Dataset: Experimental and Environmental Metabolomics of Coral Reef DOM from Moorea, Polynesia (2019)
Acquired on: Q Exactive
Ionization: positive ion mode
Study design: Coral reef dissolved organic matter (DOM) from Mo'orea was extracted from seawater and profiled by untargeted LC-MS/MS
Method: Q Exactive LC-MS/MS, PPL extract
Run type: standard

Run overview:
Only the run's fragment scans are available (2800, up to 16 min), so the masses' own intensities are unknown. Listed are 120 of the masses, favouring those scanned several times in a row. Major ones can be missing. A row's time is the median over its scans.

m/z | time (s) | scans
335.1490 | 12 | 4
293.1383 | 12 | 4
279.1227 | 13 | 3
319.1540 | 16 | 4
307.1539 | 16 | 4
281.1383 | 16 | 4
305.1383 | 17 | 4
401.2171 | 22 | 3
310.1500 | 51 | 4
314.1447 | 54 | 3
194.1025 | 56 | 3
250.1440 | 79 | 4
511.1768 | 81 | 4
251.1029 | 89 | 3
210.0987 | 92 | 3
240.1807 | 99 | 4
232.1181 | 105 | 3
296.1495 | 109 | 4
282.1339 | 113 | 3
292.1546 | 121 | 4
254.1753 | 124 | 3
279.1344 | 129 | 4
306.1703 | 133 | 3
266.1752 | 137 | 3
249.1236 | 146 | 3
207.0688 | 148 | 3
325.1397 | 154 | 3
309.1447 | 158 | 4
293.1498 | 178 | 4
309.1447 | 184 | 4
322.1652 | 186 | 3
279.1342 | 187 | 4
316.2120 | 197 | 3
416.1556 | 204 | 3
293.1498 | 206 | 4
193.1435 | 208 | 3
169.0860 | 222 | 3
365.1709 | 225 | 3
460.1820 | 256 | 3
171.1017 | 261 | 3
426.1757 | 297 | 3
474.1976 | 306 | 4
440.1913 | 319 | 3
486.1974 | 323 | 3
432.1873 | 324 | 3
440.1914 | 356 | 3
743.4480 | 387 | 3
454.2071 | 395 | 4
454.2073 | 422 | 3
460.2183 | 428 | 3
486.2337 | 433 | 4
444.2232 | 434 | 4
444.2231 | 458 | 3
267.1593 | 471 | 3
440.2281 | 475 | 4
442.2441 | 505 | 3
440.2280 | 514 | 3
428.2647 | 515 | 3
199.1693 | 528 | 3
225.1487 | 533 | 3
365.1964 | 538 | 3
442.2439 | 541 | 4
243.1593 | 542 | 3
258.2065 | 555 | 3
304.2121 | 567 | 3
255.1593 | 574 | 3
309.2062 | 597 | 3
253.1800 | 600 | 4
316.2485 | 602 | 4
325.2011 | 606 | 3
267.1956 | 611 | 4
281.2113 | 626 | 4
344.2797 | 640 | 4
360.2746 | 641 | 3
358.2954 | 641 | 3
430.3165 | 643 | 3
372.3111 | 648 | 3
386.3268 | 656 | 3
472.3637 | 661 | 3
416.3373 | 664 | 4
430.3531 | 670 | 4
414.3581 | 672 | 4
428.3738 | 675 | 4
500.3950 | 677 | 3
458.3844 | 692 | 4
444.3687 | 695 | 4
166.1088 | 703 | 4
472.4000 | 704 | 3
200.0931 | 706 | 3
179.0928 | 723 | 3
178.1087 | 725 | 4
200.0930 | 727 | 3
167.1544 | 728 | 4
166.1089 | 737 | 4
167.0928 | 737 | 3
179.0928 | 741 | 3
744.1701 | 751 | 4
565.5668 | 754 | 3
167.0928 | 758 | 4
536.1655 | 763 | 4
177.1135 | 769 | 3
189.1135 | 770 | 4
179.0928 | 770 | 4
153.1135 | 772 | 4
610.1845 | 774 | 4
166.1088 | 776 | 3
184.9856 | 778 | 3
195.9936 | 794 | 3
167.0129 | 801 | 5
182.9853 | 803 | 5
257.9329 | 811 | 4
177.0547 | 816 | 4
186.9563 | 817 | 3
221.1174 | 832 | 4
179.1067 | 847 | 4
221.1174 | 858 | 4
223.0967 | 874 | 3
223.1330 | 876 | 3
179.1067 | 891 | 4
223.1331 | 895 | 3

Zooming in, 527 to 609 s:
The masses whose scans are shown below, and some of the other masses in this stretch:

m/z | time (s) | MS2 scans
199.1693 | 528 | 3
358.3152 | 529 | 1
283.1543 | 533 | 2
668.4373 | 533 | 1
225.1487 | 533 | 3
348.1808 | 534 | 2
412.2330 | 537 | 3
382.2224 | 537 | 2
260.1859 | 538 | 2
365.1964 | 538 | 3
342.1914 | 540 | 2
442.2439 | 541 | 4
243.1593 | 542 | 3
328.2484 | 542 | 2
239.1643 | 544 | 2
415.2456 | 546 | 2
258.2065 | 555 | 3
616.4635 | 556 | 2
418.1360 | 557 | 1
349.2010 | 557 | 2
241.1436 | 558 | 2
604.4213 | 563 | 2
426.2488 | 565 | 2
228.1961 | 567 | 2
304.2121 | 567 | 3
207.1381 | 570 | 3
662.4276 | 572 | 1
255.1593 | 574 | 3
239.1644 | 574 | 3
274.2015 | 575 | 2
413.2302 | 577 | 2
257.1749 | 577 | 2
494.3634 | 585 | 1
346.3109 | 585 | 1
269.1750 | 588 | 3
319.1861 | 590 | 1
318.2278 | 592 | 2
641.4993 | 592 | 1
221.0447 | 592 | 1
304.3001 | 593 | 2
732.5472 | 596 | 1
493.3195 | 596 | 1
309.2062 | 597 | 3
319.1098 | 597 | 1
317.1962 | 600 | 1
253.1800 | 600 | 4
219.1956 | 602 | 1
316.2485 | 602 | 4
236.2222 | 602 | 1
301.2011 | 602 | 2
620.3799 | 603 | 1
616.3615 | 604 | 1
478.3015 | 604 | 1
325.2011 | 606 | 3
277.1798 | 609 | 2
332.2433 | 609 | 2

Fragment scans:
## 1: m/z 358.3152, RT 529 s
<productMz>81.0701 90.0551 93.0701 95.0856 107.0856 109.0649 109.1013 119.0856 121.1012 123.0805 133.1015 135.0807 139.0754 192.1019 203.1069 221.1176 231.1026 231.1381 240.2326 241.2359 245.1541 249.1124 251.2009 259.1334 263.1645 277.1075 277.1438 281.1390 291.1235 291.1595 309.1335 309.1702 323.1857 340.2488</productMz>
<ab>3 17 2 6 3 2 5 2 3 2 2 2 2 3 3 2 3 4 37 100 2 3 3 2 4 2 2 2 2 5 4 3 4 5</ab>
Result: By mass alone: 95.0856 C7H11+, 90.0551 C3H8NO2+.

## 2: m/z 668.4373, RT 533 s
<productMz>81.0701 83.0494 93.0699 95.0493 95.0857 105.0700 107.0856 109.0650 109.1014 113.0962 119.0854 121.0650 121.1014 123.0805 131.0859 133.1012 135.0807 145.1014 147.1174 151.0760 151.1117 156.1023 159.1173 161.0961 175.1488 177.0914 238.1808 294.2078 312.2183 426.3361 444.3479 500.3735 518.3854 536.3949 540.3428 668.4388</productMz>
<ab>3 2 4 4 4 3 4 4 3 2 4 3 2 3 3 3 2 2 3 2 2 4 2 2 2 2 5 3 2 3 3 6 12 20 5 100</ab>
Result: Ion formula probably C36H62NO10+. Confidence 0.75.
Peak assignments: 81.0701: C6H9+ | 83.0494: C5H7O+ | 93.0699: C7H9+ | 95.0493: C6H7O+ | 95.0857: C7H11+ | 105.0700: C8H9+ | 107.0856: C8H11+ | 109.0650: C7H9O+ | 109.1014: C8H13+ | 113.0962: C7H13O+ | 119.0854: C9H11+ | 121.0650: C8H9O+ | 121.1014: C9H13+ | 123.0805: C8H11O+ | 131.0859: C10H11+ | 133.1012: C10H13+ | 135.0807: C9H11O+ | 145.1014: C11H13+ | 147.1174: C11H15+ | 151.0760: C9H11O2+ | 151.1117: C10H15O+ | 156.1023: C8H14NO2+ | 159.1173: C12H15+ | 161.0961: C11H13O+ | 175.1488: C13H19+ | 177.0914: C11H13O2+ | 238.1808: C14H24NO2+ | 312.2183: C17H30NO4+ | 426.3361: C28H44NO2+ | 444.3479: C28H46NO3+ | 500.3735: C31H50NO4+ | 518.3854: C31H52NO5+ | 536.3949: C31H54NO6+ | 668.4388: C36H62NO10+ precursor

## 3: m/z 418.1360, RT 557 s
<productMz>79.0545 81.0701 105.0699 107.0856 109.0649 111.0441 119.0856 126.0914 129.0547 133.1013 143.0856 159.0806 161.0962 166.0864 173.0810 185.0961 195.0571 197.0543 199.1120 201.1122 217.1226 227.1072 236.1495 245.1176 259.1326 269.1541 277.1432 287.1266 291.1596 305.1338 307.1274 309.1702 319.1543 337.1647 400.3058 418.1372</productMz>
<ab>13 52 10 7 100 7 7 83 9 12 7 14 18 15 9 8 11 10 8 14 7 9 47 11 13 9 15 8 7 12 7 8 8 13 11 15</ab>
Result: By mass alone: 173.0810 C8H13O4+, 166.0864 C9H12NO2+, 143.0856 C11H11+, 133.1013 C10H13+, 129.0547 C6H9O3+, 126.0914 C7H12NO+, 119.0856 C9H11+, 111.0441 C6H7O2+, 109.0649 C7H9O+, 107.0856 C8H11+, 105.0699 C8H9+, 81.0701 C6H9+, 79.0545 C6H7+.

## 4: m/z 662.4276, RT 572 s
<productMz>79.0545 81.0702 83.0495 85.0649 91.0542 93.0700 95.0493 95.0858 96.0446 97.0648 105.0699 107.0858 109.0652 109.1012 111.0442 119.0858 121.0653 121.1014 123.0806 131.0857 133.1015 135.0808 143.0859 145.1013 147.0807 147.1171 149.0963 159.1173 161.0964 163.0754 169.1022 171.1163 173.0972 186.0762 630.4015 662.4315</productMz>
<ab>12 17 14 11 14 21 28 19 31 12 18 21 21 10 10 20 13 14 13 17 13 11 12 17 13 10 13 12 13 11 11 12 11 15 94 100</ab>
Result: Losses from the precursor: CH4O to 630.4015. By mass alone: 159.1173 C12H15+, 149.0963 C10H13O+, 147.1171 C11H15+, 145.1013 C11H13+, 143.0859 C11H11+, 135.0808 C9H11O+, 133.1015 C10H13+, 131.0857 C10H11+, 123.0806 C8H11O+, 121.1014 C9H13+, 121.0653 C8H9O+, 119.0858 C9H11+, 111.0442 C6H7O2+, 109.1012 C8H13+, 109.0652 C7H9O+, 107.0858 C8H11+, 105.0699 C8H9+, 97.0648 C6H9O+, 96.0446 C5H6NO+, 95.0858 C7H11+, 95.0493 C6H7O+, 93.0700 C7H9+, 91.0542 C7H7+, 85.0649 C5H9O+, 83.0495 C5H7O+, 81.0702 C6H9+, 79.0545 C6H7+. Candidate ion formulas, none certain: C37H60NO9+, score 0.48.

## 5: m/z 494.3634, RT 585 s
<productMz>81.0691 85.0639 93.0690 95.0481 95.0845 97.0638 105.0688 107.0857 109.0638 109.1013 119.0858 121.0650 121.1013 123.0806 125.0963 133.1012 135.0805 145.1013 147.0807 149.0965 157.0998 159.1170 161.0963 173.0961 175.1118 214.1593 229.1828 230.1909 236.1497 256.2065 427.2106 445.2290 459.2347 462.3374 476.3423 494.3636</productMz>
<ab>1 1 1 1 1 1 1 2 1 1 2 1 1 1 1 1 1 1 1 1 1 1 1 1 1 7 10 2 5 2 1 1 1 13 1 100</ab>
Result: Ion formula probably C32H48NO3+. Confidence 0.63.
Peak assignments: 81.0691: C6H9+ | 85.0639: C5H9O+ | 107.0857: C8H11+ | 109.1013: C8H13+ | 119.0858: C9H11+ | 121.0650: C8H9O+ | 121.1013: C9H13+ | 123.0806: C8H11O+ | 125.0963: C8H13O+ | 133.1012: C10H13+ | 135.0805: C9H11O+ | 145.1013: C11H13+ | 147.0807: C10H11O+ | 149.0965: C10H13O+ | 159.1170: C12H15+ | 161.0963: C11H13O+ | 173.0961: C12H13O+ | 175.1118: C12H15O+ | 214.1593: C15H20N+ | 229.1828: C16H23N+• | 230.1909: C16H24N+ | 256.2065: C18H26N+ | 462.3374: C31H44NO2+ (CH4O lost) | 494.3636: C32H48NO3+ precursor

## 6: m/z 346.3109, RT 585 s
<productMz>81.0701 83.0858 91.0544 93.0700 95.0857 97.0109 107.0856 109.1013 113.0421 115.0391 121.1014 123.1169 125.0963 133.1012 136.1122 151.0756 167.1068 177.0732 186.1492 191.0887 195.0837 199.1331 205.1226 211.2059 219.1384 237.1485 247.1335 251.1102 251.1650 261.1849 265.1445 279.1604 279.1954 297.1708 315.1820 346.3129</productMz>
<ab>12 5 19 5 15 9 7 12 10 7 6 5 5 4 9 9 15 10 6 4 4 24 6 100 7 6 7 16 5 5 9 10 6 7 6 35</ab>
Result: Ion formula probably C23H40NO+. Confidence 0.72.
Peak assignments: 81.0701: C6H9+ | 83.0858: C6H11+ | 91.0544: C7H7+ | 93.0700: C7H9+ | 95.0857: C7H11+ | 107.0856: C8H11+ | 109.1013: C8H13+ | 121.1014: C9H13+ | 123.1169: C9H15+ | 125.0963: C8H13O+ | 133.1012: C10H13+ | 136.1122: C9H14N+ | 211.2059: C14H27O+ | 346.3129: C23H40NO+ precursor

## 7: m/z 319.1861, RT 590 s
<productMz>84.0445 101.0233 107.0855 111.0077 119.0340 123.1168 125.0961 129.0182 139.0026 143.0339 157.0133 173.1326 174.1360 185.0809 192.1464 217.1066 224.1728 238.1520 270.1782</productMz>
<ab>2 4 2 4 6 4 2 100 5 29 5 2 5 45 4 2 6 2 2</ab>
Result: By mass alone: 143.0339 C6H7O4+, 129.0182 C5H5O4+, 119.0340 C4H7O4+.

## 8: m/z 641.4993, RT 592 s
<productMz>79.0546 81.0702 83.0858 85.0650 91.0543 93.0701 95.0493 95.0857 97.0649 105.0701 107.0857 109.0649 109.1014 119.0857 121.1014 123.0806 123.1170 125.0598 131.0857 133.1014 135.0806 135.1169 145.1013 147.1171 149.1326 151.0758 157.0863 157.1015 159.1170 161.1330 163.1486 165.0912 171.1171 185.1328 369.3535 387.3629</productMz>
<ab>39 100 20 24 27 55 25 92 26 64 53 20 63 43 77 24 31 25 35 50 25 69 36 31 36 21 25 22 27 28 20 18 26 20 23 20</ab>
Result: Likely formula C37H68O8 ([M+H]+, ion C37H69O8+). Confidence 0.88.
Peak assignments: 79.0546: C6H7+ | 81.0702: C6H9+ | 83.0858: C6H11+ | 85.0650: C5H9O+ | 91.0543: C7H7+ | 93.0701: C7H9+ | 95.0493: C6H7O+ | 95.0857: C7H11+ | 97.0649: C6H9O+ | 105.0701: C8H9+ | 107.0857: C8H11+ | 109.0649: C7H9O+ | 109.1014: C8H13+ | 119.0857: C9H11+ | 121.1014: C9H13+ | 123.0806: C8H11O+ | 123.1170: C9H15+ | 125.0598: C7H9O2+ | 131.0857: C10H11+ | 133.1014: C10H13+ | 135.0806: C9H11O+ | 135.1169: C10H15+ | 145.1013: C11H13+ | 147.1171: C11H15+ | 149.1326: C11H17+ | 151.0758: C9H11O2+ | 157.0863: C8H13O3+ | 157.1015: C12H13+ | 159.1170: C12H15+ | 161.1330: C12H17+ | 163.1486: C12H19+ | 165.0912: C10H13O2+ | 171.1171: C13H15+ | 185.1328: C14H17+ | 387.3629: C27H47O+

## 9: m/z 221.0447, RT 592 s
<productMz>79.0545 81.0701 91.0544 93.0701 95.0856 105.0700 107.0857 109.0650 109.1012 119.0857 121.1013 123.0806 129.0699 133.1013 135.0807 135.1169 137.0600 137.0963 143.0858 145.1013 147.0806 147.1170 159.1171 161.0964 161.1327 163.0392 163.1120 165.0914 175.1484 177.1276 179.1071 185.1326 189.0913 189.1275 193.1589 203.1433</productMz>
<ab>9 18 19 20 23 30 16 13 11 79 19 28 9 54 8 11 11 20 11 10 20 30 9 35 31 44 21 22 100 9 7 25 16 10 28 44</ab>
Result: Likely formula C11H8O5 ([M+H]+, ion C11H9O5+). Much of the strong signal is not assigned to this ion.

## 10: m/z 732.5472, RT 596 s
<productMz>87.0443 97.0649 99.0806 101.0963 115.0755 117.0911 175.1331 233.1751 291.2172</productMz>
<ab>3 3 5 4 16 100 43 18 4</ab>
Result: [M+NH4]+ of C36H74O13, probably PPG (12), CC(O)COC(C)COC(C)COC(C)COC(C)COC(C)COC(C)COC(C)COC(C)COC(C)COC(C)COC(C)CO. Confidence 0.89.
Chance of each structure for C36H74O13 [M+NH4]+: PPG (12), CC(O)COC(C)COC(C)COC(C)COC(C)COC(C)COC(C)COC(C)COC(C)COC(C)COC(C)COC(C)CO (0.89) | not listed (0.11)
Peak assignments: 99.0806: C6H11O+ | 115.0755: C6H11O2+ | 117.0911: C6H13O2+ | 175.1331: C9H19O3+ | 233.1751: C12H25O4+ | 291.2172: C15H31O5+

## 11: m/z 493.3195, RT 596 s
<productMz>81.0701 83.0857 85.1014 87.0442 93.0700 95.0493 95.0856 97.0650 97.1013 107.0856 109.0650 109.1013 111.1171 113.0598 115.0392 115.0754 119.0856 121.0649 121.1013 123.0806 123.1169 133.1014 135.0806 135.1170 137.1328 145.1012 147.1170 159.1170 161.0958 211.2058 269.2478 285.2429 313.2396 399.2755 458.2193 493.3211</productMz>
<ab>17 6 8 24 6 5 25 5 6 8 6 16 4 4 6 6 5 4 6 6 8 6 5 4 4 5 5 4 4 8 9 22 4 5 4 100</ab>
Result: Candidate ion formulas, none certain: C25H49O7S+, score 0.83. If right, neutral C25H48O7S, [M+H]+. Under C25H49O7S+: assigned product ions: 399.2755 C22H39O6+, 285.2429 C17H33O3+, 269.2478 C17H33O2+, 211.2058 C14H27O+, 161.0958 C11H13O+, 159.1170 C12H15+, 147.1170 C11H15+, 145.1012 C11H13+, 137.1328 C10H17+, 135.1170 C10H15+, 135.0806 C9H11O+, 133.1014 C10H13+, 123.1169 C9H15+, 123.0806 C8H11O+, 121.1013 C9H13+, 121.0649 C8H9O+, 119.0856 C9H11+, 115.0754 C6H11O2+, 115.0392 C5H7O3+, 113.0598 C6H9O2+, 111.1171 C8H15+, 109.1013 C8H13+, 109.0650 C7H9O+, 107.0856 C8H11+, 97.1013 C7H13+, 97.0650 C6H9O+, 95.0856 C7H11+, 95.0493 C6H7O+, 93.0700 C7H9+, 87.0442 C4H7O2+, 85.1014 C6H13+, 83.0857 C6H11+, 81.0701 C6H9+.

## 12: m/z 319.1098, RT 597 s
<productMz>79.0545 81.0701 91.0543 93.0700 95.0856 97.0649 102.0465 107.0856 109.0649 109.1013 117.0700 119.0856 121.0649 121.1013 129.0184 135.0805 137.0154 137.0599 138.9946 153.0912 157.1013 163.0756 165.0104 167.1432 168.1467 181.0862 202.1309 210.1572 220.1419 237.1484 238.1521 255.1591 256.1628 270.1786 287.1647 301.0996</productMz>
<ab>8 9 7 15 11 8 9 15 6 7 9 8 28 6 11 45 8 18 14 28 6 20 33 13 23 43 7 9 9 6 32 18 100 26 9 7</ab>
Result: By mass alone: 157.1013 C12H13+, 153.0912 C9H13O2+, 137.0599 C8H9O2+, 135.0805 C9H11O+, 121.1013 C9H13+, 121.0649 C8H9O+, 119.0856 C9H11+, 117.0700 C9H9+, 109.1013 C8H13+, 109.0649 C7H9O+, 107.0856 C8H11+, 97.0649 C6H9O+, 95.0856 C7H11+, 93.0700 C7H9+, 91.0543 C7H7+, 81.0701 C6H9+, 79.0545 C6H7+.

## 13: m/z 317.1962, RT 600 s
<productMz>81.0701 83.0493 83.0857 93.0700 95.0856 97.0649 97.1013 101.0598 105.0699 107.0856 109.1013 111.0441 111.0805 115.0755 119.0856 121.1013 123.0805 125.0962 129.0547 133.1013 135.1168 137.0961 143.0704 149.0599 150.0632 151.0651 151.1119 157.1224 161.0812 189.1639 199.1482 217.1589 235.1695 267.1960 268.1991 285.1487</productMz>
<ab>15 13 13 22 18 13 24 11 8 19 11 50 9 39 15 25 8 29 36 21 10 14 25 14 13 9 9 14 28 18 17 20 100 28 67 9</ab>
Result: Likely formula C16H28O6 ([M+H]+, ion C16H29O6+). Confidence 0.76.
Peak assignments: 81.0701: C6H9+ | 83.0493: C5H7O+ | 83.0857: C6H11+ | 93.0700: C7H9+ | 95.0856: C7H11+ | 97.0649: C6H9O+ | 97.1013: C7H13+ | 101.0598: C5H9O2+ | 105.0699: C8H9+ | 107.0856: C8H11+ | 109.1013: C8H13+ | 111.0441: C6H7O2+ | 111.0805: C7H11O+ | 115.0755: C6H11O2+ | 119.0856: C9H11+ | 121.1013: C9H13+ | 123.0805: C8H11O+ | 125.0962: C8H13O+ | 129.0547: C6H9O3+ | 133.1013: C10H13+ | 135.1168: C10H15+ | 137.0961: C9H13O+ | 143.0704: C7H11O3+ | 149.0599: C9H9O2+ | 151.1119: C10H15O+ | 157.1224: C9H17O2+ | 161.0812: C7H13O4+ | 189.1639: C14H21+ | 199.1482: C15H19+ | 217.1589: C15H21O+ | 235.1695: C15H23O2+

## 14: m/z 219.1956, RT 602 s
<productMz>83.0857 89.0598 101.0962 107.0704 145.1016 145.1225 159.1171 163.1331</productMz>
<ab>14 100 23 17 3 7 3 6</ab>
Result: [M+H]+ of C12H26O3, probably 1-[2-(2-butoxyethoxy)ethoxy]butane, CCCCOCCOCCOCCCC. Confidence 0.71.
Chance of each structure for C12H26O3 [M+H]+: 1-[2-(2-butoxyethoxy)ethoxy]butane, CCCCOCCOCCOCCCC (0.71) | not listed (0.29)
Peak assignments: 83.0857: C6H11+ | 101.0962: C6H13O+ (piece *CCOCCCC) | 107.0704: C4H11O3+ | 145.1225: C8H17O2+ (piece *CCOCCOCCCC) | 163.1331: C8H19O3+ (piece *OCCOCCOCCCC)

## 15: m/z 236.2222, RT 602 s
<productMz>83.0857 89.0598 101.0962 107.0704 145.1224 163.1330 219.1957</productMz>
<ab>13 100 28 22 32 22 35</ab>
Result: Appears at about the same time as scan 14, and the two masses fit one molecule, C12H26O3, as [M+H]+ there and [M+NH4]+ here. [M+NH4]+ of C12H26O3, probably 1-[2-(2-butoxyethoxy)ethoxy]butane, CCCCOCCOCCOCCCC. Confidence 0.80.
Chance of each structure for C12H26O3 [M+NH4]+: 1-[2-(2-butoxyethoxy)ethoxy]butane, CCCCOCCOCCOCCCC (0.80) | not listed (0.20)
Peak assignments: 83.0857: C6H11+ | 101.0962: C6H13O+ (piece *CCOCCCC) | 107.0704: C4H11O3+ | 163.1330: C8H19O3+ (piece *OCCOCCOCCCC) | 219.1957: C12H27O3+ (NH3 lost)

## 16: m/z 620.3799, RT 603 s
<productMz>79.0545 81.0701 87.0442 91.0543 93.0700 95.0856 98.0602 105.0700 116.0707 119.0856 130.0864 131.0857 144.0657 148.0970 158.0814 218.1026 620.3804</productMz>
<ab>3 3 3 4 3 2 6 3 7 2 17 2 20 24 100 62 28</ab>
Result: Ion formula probably C34H54NO9+. A better scan would help confirm this. Confidence 0.77.
Peak assignments: 91.0543: C7H7+ | 158.0814: C7H12NO3+ | 218.1026: C9H16NO5+ | 620.3804: C34H54NO9+ precursor

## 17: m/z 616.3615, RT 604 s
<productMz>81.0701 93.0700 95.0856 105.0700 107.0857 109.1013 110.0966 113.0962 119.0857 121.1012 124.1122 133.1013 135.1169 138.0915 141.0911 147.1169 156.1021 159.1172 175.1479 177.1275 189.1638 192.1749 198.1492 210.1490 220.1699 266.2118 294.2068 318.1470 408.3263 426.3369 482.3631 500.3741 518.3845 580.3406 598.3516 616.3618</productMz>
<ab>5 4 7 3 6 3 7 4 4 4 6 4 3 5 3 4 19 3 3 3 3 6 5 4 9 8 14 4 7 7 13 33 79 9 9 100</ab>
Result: Losses from the precursor: H2O to 598.3516, 2 H2O to 580.3406, H3PO4 to 518.3845. By mass alone: 156.1021 C8H14NO2+, 147.1169 C11H15+, 138.0915 C8H12NO+, 133.1013 C10H13+, 124.1122 C8H14N+, 121.1012 C9H13+, 110.0966 C7H12N+, 107.0857 C8H11+, 95.0856 C7H11+, 81.0701 C6H9+. Candidate ion formulas, none certain: C33H55KNO7+, score 0.23.

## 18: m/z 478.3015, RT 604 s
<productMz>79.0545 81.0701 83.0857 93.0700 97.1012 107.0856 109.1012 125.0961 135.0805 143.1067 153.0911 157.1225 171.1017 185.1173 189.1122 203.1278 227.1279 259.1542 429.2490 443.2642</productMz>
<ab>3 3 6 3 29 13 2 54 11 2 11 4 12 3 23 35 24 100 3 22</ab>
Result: Ion formula probably C23H44NO9+.
Peak assignments: 83.0857: C6H11+ | 97.1012: C7H13+ | 107.0856: C8H11+ | 125.0961: C8H13O+ | 135.0805: C9H11O+ | 153.0911: C9H13O2+ | 157.1225: C9H17O2+ | 171.1017: C9H15O3+ | 189.1122: C9H17O4+ | 203.1278: C10H19O4+ | 227.1279: C12H19O4+ | 259.1542: C13H23O5+ | 443.2642: C23H39O8+ (H2O + NH3 lost)

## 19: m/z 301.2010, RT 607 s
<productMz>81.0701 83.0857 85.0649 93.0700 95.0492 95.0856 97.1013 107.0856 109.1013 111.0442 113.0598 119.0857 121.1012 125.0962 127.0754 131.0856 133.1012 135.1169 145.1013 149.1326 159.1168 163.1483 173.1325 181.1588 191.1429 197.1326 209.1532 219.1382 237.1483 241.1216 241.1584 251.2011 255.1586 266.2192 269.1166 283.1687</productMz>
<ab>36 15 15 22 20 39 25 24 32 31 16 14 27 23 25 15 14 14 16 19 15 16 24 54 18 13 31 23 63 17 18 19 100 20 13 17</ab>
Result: Ion formula probably C16H29O5+. Confidence 0.82.
Peak assignments: 81.0701: C6H9+ | 83.0857: C6H11+ | 85.0649: C5H9O+ | 93.0700: C7H9+ | 95.0492: C6H7O+ | 95.0856: C7H11+ | 97.1013: C7H13+ | 107.0856: C8H11+ | 109.1013: C8H13+ | 111.0442: C6H7O2+ | 113.0598: C6H9O2+ | 119.0857: C9H11+ | 121.1012: C9H13+ | 125.0962: C8H13O+ | 127.0754: C7H11O2+ | 131.0856: C10H11+ | 133.1012: C10H13+ | 135.1169: C10H15+ | 145.1013: C11H13+ | 149.1326: C11H17+ | 159.1168: C12H15+ | 163.1483: C12H19+ | 173.1325: C13H17+ | 181.1588: C12H21O+ | 191.1429: C13H19O+ | 197.1326: C15H17+ | 209.1532: C13H21O2+ (C3H8O3 lost) | 219.1382: C14H19O2+ | 237.1483: C14H21O3+ | 255.1586: C14H23O4+ (C2H6O lost)

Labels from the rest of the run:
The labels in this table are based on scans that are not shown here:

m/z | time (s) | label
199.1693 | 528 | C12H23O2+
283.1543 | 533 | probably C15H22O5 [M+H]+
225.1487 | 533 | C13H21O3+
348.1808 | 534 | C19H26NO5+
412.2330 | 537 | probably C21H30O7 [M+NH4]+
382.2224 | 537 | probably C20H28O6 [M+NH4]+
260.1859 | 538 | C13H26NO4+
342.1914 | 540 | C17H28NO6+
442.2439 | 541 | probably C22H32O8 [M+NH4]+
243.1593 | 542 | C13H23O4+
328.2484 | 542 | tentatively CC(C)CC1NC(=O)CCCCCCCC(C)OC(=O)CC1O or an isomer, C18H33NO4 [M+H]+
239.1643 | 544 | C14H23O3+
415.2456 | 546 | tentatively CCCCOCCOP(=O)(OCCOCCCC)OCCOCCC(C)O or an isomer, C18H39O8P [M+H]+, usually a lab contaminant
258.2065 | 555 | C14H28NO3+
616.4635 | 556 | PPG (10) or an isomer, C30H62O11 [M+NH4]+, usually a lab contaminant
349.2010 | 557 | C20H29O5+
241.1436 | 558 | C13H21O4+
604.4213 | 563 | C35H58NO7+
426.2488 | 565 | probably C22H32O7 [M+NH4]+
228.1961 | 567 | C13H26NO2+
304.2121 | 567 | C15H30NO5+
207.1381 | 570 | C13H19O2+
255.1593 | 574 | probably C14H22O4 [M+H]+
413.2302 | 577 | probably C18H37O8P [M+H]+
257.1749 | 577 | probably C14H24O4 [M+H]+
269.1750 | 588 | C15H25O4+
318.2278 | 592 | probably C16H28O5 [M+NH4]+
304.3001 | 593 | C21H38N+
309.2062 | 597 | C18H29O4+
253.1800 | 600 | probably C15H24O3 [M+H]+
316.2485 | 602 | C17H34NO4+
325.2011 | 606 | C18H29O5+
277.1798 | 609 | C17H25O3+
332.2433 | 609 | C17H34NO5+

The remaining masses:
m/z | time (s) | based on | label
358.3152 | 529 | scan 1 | unlabelled
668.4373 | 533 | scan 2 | tentatively C36H62NO10+
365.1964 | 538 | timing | probably [M+H]+ of the molecule that gives 382.2224 (C20H28O6)
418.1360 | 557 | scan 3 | unlabelled
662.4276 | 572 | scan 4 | unlabelled
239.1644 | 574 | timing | probably [M+H-H2O]+ of the molecule that gives 257.1749 (C14H24O4)
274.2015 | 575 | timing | probably [M+NH4]+ of the molecule that gives 257.1749 (C14H24O4)
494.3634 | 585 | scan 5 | tentatively C32H48NO3+
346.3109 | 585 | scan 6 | tentatively C23H40NO+
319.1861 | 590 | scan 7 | unlabelled
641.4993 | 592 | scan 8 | probably C37H68O8 [M+H]+
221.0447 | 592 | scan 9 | probably C11H8O5 [M+H]+ (the spectrum may be mixed)
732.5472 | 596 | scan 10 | likely PPG (12), C36H74O13 [M+NH4]+, usually a lab contaminant
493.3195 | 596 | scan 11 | unlabelled
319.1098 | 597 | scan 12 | unlabelled
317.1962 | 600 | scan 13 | probably C16H28O6 [M+H]+
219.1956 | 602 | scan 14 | likely 1-[2-(2-butoxyethoxy)ethoxy]butane, C12H26O3 [M+H]+, usually a lab contaminant
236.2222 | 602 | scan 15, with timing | probably [M+NH4]+ of the molecule that gives 219.1956 (likely 1-[2-(2-butoxyethoxy)ethoxy]butane), usually a lab contaminant
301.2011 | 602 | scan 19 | tentatively C16H29O5+
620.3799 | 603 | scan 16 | tentatively C34H54NO9+
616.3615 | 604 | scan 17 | unlabelled
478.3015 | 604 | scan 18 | tentatively C23H44NO9+

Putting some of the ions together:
- At 537 s, 2 masses probably come from one molecule, C20H28O6: 382.2224 [M+NH4]+ and 365.1964 [M+H]+.
- At 577 s, 3 masses probably come from one molecule, C14H24O4: 257.1749 [M+H]+, 274.2015 [M+NH4]+ and 239.1644 [M+H-H2O]+.
- At 602 s, 2 masses probably come from one molecule, likely 1-[2-(2-butoxyethoxy)ethoxy]butane (C12H26O3), usually a lab contaminant: 219.1956 [M+H]+ and 236.2222 [M+NH4]+.